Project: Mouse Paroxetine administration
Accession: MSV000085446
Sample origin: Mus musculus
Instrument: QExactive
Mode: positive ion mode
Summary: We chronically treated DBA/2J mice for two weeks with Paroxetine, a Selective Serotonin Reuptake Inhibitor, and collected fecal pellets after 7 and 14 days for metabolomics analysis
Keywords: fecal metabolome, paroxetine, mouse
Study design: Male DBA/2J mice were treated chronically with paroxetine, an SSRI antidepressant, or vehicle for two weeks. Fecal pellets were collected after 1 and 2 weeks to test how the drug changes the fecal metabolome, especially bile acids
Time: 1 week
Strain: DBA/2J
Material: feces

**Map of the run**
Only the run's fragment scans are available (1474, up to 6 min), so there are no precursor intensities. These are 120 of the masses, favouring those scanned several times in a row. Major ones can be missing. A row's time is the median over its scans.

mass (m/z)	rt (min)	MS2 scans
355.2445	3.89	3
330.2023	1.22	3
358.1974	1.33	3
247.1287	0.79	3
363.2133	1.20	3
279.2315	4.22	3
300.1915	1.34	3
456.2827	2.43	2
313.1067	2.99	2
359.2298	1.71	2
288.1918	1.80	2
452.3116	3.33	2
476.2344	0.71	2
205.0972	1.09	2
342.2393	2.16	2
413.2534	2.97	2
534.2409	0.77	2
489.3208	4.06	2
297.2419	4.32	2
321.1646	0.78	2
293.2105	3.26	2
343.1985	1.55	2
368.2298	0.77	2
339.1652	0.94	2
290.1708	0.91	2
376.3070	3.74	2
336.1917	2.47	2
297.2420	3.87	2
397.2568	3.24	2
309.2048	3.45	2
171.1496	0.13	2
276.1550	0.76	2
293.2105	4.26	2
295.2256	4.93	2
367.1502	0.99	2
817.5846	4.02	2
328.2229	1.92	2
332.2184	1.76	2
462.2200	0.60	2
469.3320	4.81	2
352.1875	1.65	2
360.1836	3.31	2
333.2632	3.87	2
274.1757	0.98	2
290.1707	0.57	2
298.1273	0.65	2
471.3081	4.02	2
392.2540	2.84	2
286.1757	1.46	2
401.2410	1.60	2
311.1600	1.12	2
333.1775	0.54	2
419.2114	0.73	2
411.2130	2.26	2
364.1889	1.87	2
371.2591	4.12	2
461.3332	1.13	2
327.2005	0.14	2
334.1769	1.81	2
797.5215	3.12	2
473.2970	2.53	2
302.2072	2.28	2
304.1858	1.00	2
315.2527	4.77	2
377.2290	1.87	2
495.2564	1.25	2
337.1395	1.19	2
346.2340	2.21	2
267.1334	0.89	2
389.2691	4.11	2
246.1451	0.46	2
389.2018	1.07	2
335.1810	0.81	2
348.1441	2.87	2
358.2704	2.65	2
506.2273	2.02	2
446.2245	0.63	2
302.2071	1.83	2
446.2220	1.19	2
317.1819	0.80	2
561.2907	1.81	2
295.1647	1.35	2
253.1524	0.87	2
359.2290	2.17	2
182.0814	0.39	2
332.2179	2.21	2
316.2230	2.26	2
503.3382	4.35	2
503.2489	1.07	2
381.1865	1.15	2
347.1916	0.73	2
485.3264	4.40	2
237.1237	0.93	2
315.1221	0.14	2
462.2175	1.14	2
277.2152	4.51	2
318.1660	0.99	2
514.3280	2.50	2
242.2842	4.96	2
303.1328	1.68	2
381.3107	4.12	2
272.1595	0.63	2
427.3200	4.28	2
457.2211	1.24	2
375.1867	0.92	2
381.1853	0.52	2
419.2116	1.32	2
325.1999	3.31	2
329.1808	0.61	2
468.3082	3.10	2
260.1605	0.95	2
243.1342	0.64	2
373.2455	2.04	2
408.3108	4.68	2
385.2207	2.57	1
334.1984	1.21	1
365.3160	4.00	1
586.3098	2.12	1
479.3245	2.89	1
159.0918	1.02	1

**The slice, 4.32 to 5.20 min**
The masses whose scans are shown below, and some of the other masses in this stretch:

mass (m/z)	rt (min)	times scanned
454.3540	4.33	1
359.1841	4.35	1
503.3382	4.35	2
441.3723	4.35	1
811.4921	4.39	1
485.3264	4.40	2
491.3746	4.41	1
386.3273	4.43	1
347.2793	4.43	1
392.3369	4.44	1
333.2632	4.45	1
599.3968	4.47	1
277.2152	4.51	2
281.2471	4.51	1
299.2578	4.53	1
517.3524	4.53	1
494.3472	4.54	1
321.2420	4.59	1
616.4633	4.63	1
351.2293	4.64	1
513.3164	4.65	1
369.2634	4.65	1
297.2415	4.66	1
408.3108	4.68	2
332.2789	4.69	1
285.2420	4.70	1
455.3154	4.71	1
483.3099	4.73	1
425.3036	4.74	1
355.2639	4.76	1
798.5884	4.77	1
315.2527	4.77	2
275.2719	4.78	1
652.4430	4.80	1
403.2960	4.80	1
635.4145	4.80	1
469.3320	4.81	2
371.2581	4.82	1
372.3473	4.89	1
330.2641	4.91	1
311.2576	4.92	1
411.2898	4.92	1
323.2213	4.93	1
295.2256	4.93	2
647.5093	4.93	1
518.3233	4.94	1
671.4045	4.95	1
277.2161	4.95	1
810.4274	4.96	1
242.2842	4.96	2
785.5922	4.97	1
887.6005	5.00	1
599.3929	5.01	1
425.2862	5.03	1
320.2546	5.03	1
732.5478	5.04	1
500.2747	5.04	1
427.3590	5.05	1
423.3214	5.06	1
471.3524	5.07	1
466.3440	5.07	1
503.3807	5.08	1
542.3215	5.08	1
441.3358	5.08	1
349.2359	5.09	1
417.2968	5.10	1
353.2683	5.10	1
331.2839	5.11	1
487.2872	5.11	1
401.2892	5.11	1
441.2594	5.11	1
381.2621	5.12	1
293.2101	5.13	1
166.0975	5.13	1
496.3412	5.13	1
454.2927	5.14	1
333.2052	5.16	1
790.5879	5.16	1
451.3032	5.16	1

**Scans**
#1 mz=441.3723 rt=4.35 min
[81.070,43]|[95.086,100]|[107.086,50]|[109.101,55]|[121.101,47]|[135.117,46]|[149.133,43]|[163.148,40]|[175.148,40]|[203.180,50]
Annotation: Ion formula C30H49O2+; adduct and structure open. This scan alone may not settle the call.
Annotated peaks: 203.180 = C15H23+ | 175.148 = C13H19+ | 163.148 = C12H19+ | 149.133 = C11H17+ | 135.117 = C10H15+ | 121.101 = C9H13+ | 109.101 = C8H13+ | 107.086 = C8H11+ | 95.086 = C7H11+ | 81.070 = C6H9+

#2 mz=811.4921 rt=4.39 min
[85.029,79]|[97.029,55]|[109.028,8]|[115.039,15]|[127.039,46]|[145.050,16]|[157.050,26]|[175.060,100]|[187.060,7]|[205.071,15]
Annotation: Low-mass fragments fit 115.039 C5H7O3+, 85.029 C4H5O2+.

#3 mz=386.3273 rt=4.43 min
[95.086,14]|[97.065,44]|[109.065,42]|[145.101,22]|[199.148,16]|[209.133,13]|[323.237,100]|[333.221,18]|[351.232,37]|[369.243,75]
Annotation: Best ion formula, uncertain: C22H44NO4+. Much of the strong signal is not assigned to this ion.

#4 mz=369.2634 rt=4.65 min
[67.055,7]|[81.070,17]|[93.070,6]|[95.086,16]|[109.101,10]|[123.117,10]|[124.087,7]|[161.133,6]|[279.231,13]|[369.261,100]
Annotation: Low-mass fragments fit 161.133 C12H17+, 123.117 C9H15+, 109.101 C8H13+, 95.086 C7H11+, 93.070 C7H9+, 81.070 C6H9+, 67.055 C5H7+.

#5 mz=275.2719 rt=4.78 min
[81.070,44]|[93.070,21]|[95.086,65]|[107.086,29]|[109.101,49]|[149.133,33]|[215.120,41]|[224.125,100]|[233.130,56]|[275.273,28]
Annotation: Low-mass fragments fit 149.133 C11H17+, 109.101 C8H13+, 107.086 C8H11+, 95.086 C7H11+, 93.070 C7H9+, 81.070 C6H9+.

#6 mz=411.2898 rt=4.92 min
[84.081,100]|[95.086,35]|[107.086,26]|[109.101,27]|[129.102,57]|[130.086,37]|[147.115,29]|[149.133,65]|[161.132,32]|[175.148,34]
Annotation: Low-mass fragments fit 161.132 C12H17+, 149.133 C11H17+, 109.101 C8H13+, 107.086 C8H11+, 95.086 C7H11+, 84.081 C5H10N+. Formula candidates: C19H43N2O5S+ 0.40.

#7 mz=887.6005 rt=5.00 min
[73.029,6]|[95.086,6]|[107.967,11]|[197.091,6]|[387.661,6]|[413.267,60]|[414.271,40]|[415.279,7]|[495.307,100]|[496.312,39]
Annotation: Low-mass fragments fit 95.086 C7H11+, 73.029 C3H5O2+.

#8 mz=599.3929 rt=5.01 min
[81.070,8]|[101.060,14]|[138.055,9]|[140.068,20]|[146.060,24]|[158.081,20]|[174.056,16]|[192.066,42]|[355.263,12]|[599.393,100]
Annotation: Best ion formula, uncertain: C36H55O7+. This scan alone may not settle the call.

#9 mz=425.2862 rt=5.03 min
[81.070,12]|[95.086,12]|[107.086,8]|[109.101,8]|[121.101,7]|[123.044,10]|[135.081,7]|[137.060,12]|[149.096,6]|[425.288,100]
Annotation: Best ion formula, uncertain: C22H42NaO6+. Another ion of the same compound would help confirm this.
Annotated peaks: 425.288 = C22H42NaO6+ precursor | 149.096 = C10H13O+ | 137.060 = C8H9O2+ | 135.081 = C9H11O+ | 123.044 = C7H7O2+ | 121.101 = C9H13+ | 109.101 = C8H13+ | 107.086 = C8H11+ | 95.086 = C7H11+ | 81.070 = C6H9+

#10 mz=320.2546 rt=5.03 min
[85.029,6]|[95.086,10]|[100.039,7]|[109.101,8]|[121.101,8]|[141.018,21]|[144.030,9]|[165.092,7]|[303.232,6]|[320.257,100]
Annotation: Ion formula C18H35NNaO2+; adduct and structure open. Another ion of the same compound would help confirm this.
Annotated peaks: 320.257 = C18H35NNaO2+ precursor | 121.101 = C9H13+ | 109.101 = C8H13+ | 100.039 = C4H6NO2+ | 95.086 = C7H11+ | 85.029 = C4H5O2+

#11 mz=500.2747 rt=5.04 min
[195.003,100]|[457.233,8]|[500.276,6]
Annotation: C23H44NNaO7P+; most likely C23H44NO7P as [M+Na]+. No structure assigned. Class: Glycerophospholipids.
Annotated peaks: 500.276 = C23H44NNaO7P+ precursor | 457.233 = C21H39NaO7P+ (loss of C2H5N) | 195.003 = C3H9NaO6P+
Ranked candidates for C23H44NO7P [M+Na]+: GP-NAE 18:2, CCCCCC=CCC=CCCCCCCCC(=O)NCCOP(=O)(O)OCC(O)CO (0.24) | none of these (0.76)

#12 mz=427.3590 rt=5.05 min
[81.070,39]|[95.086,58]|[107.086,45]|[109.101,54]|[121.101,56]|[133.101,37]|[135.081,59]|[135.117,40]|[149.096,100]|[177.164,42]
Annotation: Low-mass fragments fit 135.117 C10H15+, 133.101 C10H13+, 121.101 C9H13+, 109.101 C8H13+, 107.086 C8H11+, 95.086 C7H11+, 81.070 C6H9+.

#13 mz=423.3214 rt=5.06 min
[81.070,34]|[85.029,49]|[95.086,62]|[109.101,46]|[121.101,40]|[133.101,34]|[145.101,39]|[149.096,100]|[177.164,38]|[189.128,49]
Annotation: Best ion formula, uncertain: C24H43N2O4+. This spectrum alone may not be enough to confirm it.
Annotated peaks: 189.128 = C13H17O+ | 177.164 = C13H21+ | 149.096 = C10H13O+ | 145.101 = C11H13+ | 133.101 = C10H13+ | 121.101 = C9H13+ | 109.101 = C8H13+ | 95.086 = C7H11+ | 85.029 = C4H5O2+ | 81.070 = C6H9+

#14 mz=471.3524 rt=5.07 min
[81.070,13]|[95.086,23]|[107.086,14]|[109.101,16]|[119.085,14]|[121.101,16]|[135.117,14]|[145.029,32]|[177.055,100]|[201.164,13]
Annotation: Low-mass fragments fit 135.117 C10H15+, 121.101 C9H13+, 119.085 C9H11+, 109.101 C8H13+, 107.086 C8H11+, 95.086 C7H11+, 81.070 C6H9+.

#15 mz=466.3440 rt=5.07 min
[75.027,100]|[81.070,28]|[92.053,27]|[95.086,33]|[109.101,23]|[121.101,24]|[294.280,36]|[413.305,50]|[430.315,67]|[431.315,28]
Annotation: Low-mass fragments fit 121.101 C9H13+, 109.101 C8H13+, 95.086 C7H11+, 81.070 C6H9+.

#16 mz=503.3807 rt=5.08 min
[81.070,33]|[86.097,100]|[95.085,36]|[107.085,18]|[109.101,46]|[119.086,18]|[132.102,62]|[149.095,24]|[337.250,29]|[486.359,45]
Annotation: Low-mass fragments fit 119.086 C9H11+, 109.101 C8H13+, 107.085 C8H11+, 95.085 C7H11+, 86.097 C5H12N+, 81.070 C6H9+.

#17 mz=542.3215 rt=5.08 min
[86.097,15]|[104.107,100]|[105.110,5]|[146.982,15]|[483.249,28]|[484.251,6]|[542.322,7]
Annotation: C26H50NNaO7P+; most likely C26H50NO7P as [M+Na]+. No structure assigned. Class: Glycerophospholipids.
Annotated peaks: 542.322 = C26H50NNaO7P+ precursor | 483.249 = C23H41NaO7P+ (loss of C3H9N) | 146.982 = C2H5NaO4P+ | 104.107 = C5H14NO+ | 86.097 = C5H12N+

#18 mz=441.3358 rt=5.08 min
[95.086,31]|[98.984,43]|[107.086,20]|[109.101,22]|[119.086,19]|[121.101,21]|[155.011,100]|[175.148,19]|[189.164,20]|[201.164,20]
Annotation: Ion formula C29H45O3+; adduct and structure open. This scan alone may not settle the call.
Annotated peaks: 201.164 = C15H21+ | 189.164 = C14H21+ | 175.148 = C13H19+ | 121.101 = C9H13+ | 119.086 = C9H11+ | 109.101 = C8H13+ | 107.086 = C8H11+ | 95.086 = C7H11+
Ranked candidates for C29H44O3 [M+H]+: CC1C(=O)CCC2(C)C1CCC1(C)C2CCC2C3=CC(C)(C)CCC3(C(=O)O)CCC21C (0.05) | 1-Norbetulonic acid, C=C(C)C1CCC2(C(=O)O)CCC3(C)C(CCC4C5(C)CC(=O)C(C)(C)C5CCC43C)C12 (0.04) | Akebonic Acid, C=C1CCC2(C(=O)O)CCC3(C)C(=CCC4C5(C)CCC(O)C(C)(C)C5CCC43C)C2C1 (0.03) | none of these (0.88)

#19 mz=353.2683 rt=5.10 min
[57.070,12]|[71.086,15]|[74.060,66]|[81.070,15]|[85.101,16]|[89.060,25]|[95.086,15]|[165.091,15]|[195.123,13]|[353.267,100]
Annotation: Best ion formula, uncertain: C19H38NaO4+.
Annotated peaks: 353.267 = C19H38NaO4+ precursor | 95.086 = C7H11+ | 85.101 = C6H13+ | 81.070 = C6H9+ | 71.086 = C5H11+ | 57.070 = C4H9+

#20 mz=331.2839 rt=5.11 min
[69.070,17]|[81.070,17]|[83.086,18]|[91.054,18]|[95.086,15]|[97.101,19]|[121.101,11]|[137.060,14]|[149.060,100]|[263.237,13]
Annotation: C19H39O4+; most likely C19H38O4 as [M+H]+. No structure assigned.
Annotated peaks: 263.237 = C18H31O+ | 121.101 = C9H13+ | 97.101 = C7H13+ | 95.086 = C7H11+ | 91.054 = C7H7+ | 83.086 = C6H11+ | 81.070 = C6H9+ | 69.070 = C5H9+
Ranked candidates for C19H38O4 [M+H]+: methyl 9,18-dihydroxyoctadecanoate, COC(=O)CCCCCCCC(O)CCCCCCCCCO (0.14) | methyl 10,18-dihydroxyoctadecanoate, COC(=O)CCCCCCCCC(O)CCCCCCCCO (0.13) | methyl 9,10-dihydroxyoctadecanoate, CCCCCCCCC(O)C(O)CCCCCCCC(=O)OC (0.04) | none of these (0.69)

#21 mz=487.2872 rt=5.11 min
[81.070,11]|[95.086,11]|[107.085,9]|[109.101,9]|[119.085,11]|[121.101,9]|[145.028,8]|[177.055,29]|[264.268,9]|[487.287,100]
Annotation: Low-mass fragments fit 121.101 C9H13+, 119.085 C9H11+, 109.101 C8H13+, 107.085 C8H11+, 95.086 C7H11+, 81.070 C6H9+.

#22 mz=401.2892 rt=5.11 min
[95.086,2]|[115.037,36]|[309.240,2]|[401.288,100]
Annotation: C20H42NaO6+; most likely C20H42O6 as [M+Na]+. No structure assigned.
Annotated peaks: 401.288 = C20H42NaO6+ precursor | 309.240 = C17H34NaO3+ (loss of C3H8O3) | 115.037 = C3H8NaO3+ | 95.086 = C7H11+

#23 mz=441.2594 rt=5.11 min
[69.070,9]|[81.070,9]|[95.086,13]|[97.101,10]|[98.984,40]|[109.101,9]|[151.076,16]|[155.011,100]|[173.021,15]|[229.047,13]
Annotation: Tentatively the lipid LPG O-14:1 (C20H41O8P, [M+H]+).
Annotated peaks: 229.047 = C6H14O7P+ | 173.021 = C3H10O6P+ | 155.011 = C3H8O5P+ | 151.076 = C9H11O2+ | 109.101 = C8H13+ | 98.984 = H4O4P+ | 97.101 = C7H13+ | 95.086 = C7H11+ | 81.070 = C6H9+ | 69.070 = C5H9+

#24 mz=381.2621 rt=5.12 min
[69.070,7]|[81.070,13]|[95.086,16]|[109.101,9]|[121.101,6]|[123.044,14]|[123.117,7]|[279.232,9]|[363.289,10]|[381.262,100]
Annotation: Best ion formula, uncertain: C20H38NaO5+. Another ion of the same compound would help confirm this.
Annotated peaks: 381.262 = C20H38NaO5+ precursor | 279.232 = C18H31O2+ | 123.117 = C9H15+ | 123.044 = C7H7O2+ | 121.101 = C9H13+ | 109.101 = C8H13+ | 95.086 = C7H11+ | 81.070 = C6H9+ | 69.070 = C5H9+

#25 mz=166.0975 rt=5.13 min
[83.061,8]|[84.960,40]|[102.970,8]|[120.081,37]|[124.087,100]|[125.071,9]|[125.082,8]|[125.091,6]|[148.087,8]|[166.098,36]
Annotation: C8H12N3O+; most likely C8H11N3O as [M+H]+. No structure assigned.
Annotated peaks: 166.098 = C8H12N3O+ precursor | 148.087 = C8H10N3+ (loss of H2O) | 125.071 = C6H9N2O+ (loss of C2H3N) | 124.087 = C6H10N3+ (loss of C2H2O) | 83.061 = C4H7N2+ (loss of C4H5NO)

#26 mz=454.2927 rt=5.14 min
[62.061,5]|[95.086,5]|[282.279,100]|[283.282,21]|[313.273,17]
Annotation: Likely the lipid LPE 16:0 (C21H44NO7P, [M+H]+).
Annotated peaks: 313.273 = C19H37O3+ (loss of C2H8NO4P) | 282.279 = C18H36NO+ (loss of C3H9O6P) | 95.086 = C7H11+ | 62.061 = C2H8NO+

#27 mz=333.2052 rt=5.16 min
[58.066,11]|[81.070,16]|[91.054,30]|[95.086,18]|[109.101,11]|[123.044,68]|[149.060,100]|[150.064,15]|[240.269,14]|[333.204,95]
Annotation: Best ion formula, uncertain: C20H29O4+.
Annotated peaks: 333.204 = C20H29O4+ precursor | 149.060 = C9H9O2+ (loss of C11H20O2) | 123.044 = C7H7O2+ | 109.101 = C8H13+ | 95.086 = C7H11+ | 91.054 = C7H7+ | 81.070 = C6H9+

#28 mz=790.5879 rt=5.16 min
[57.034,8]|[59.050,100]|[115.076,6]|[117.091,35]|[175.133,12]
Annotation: Likely CC(O)COC(C)COC(C)COC(C)COC(C)COC(C)COC(C)COC(C)COC(C)COC(C)COC(C)COC(C)COC(C)CO (C39H80O14, [M+NH4]+). Class: Organooxygen compounds.
Annotated peaks: 175.133 = C9H19O3+ | 117.091 = C6H13O2+ | 115.076 = C6H11O2+ | 59.050 = C3H7O+ | 57.034 = C3H5O+
Ranked candidates for C39H80O14 [M+NH4]+: CC(O)COC(C)COC(C)COC(C)COC(C)COC(C)COC(C)COC(C)COC(C)COC(C)COC(C)COC(C)COC(C)CO (0.77) | none of these (0.23)

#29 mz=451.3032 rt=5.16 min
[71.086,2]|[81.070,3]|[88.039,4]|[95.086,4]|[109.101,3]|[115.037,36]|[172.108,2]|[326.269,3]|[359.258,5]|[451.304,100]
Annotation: C24H44NaO6+; most likely C24H44O6 as [M+Na]+. No structure assigned.
Annotated peaks: 451.304 = C24H44NaO6+ precursor | 115.037 = C3H8NaO3+ | 109.101 = C8H13+ | 95.086 = C7H11+ | 81.070 = C6H9+ | 71.086 = C5H11+

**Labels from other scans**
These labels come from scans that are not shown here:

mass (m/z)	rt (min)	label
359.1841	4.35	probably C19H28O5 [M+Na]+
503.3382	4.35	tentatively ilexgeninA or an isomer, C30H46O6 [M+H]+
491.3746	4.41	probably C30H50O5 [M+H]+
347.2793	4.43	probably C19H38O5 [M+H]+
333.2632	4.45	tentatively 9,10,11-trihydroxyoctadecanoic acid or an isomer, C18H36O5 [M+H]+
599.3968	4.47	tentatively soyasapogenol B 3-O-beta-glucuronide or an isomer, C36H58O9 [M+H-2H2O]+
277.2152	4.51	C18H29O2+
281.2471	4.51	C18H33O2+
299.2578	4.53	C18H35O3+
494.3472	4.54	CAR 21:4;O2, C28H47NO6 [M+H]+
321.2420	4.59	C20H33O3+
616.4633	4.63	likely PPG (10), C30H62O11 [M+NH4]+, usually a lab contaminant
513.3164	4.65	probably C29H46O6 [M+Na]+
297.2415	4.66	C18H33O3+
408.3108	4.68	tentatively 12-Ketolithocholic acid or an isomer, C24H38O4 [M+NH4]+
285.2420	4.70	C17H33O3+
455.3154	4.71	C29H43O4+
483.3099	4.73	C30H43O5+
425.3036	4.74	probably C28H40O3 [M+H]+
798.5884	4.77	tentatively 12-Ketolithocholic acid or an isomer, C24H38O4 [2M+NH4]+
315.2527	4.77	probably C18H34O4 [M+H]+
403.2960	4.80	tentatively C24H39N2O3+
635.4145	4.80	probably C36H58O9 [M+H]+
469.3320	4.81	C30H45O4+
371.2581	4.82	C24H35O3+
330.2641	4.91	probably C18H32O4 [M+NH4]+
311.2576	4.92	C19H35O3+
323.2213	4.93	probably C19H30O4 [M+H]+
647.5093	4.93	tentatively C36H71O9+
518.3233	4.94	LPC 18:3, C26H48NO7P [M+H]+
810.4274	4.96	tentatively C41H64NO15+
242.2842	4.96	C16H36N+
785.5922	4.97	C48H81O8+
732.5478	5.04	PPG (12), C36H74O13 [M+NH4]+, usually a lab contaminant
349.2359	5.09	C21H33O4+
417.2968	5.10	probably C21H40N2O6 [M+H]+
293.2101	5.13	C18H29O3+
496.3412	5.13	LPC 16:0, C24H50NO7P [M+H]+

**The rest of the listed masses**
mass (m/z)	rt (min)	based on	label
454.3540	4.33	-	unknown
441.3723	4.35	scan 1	probably C30H49O2+
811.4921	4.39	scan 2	unknown
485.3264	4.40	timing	probably [M+H-H2O]+ of the molecule that gives 503.3382 (tentatively ilexgeninA or an isomer)
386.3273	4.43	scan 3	tentatively C22H44NO4+ (the spectrum may be mixed)
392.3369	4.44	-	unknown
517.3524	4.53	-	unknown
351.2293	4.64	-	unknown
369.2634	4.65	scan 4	unknown
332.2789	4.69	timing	probably [M+NH4]+ of the molecule that gives 315.2527 (C18H34O4)
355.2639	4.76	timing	probably [M+H-2H2O]+ of the molecule that gives 408.3108 (tentatively 12-Ketolithocholic acid or an isomer)
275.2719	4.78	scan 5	unknown
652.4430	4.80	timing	probably [M+NH4]+ of the molecule that gives 635.4145 (C36H58O9)
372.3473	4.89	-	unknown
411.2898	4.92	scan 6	unknown
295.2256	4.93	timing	probably [M+H-H2O]+ of the molecule that gives 330.2641 (C18H32O4)
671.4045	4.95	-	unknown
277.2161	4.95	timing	probably [M+H-2H2O]+ of the molecule that gives 330.2641 (C18H32O4)
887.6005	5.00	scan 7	unknown
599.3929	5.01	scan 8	tentatively C36H55O7+
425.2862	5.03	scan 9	tentatively C22H42NaO6+
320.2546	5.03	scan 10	probably C18H35NNaO2+
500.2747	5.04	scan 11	probably C23H44NO7P [M+Na]+
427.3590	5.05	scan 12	unknown
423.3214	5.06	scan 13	tentatively C24H43N2O4+
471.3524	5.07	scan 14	unknown
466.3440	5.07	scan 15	unknown
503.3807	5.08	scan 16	unknown
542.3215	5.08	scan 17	probably C26H50NO7P [M+Na]+
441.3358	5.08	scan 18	probably C29H45O3+
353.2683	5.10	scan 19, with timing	probably [M+Na]+ of the molecule that gives 331.2839 (C19H38O4)
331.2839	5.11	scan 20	probably C19H38O4 [M+H]+
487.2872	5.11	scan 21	unknown
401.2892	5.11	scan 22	probably C20H42O6 [M+Na]+
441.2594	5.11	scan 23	tentatively LPG O-14:1, C20H41O8P [M+H]+
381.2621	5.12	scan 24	tentatively C20H38NaO5+
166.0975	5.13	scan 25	probably C8H11N3O [M+H]+
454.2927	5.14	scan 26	likely LPE 16:0, C21H44NO7P [M+H]+
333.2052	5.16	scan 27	tentatively C20H29O4+
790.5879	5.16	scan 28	likely CC(O)COC(C)COC(C)COC(C)COC(C)COC(C)COC(C)COC(C)COC(C)COC(C)COC(C)COC(C)COC(C)CO, C39H80O14 [M+NH4]+, usually a lab contaminant
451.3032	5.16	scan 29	probably C24H44O6 [M+Na]+

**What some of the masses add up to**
- At 4.35 min, 2 masses probably come from one molecule, tentatively ilexgeninA or an isomer (C30H46O6): 503.3382 [M+H]+ and 485.3264 [M+H-H2O]+.
- At 4.68 min, 2 masses probably come from one molecule, tentatively 12-Ketolithocholic acid or an isomer (C24H38O4): 408.3108 [M+NH4]+ and 355.2639 [M+H-2H2O]+.
- At 4.77 min, 2 masses probably come from one molecule, C18H34O4: 315.2527 [M+H]+ and 332.2789 [M+NH4]+.
- At 4.80 min, 2 masses probably come from one molecule, C36H58O9: 635.4145 [M+H]+ and 652.4430 [M+NH4]+.
- At 4.91 min, 3 masses probably come from one molecule, C18H32O4: 330.2641 [M+NH4]+, 295.2256 [M+H-H2O]+ and 277.2161 [M+H-2H2O]+.
- At 5.11 min, 2 masses probably come from one molecule, C19H38O4: 331.2839 [M+H]+ and 353.2683 [M+Na]+.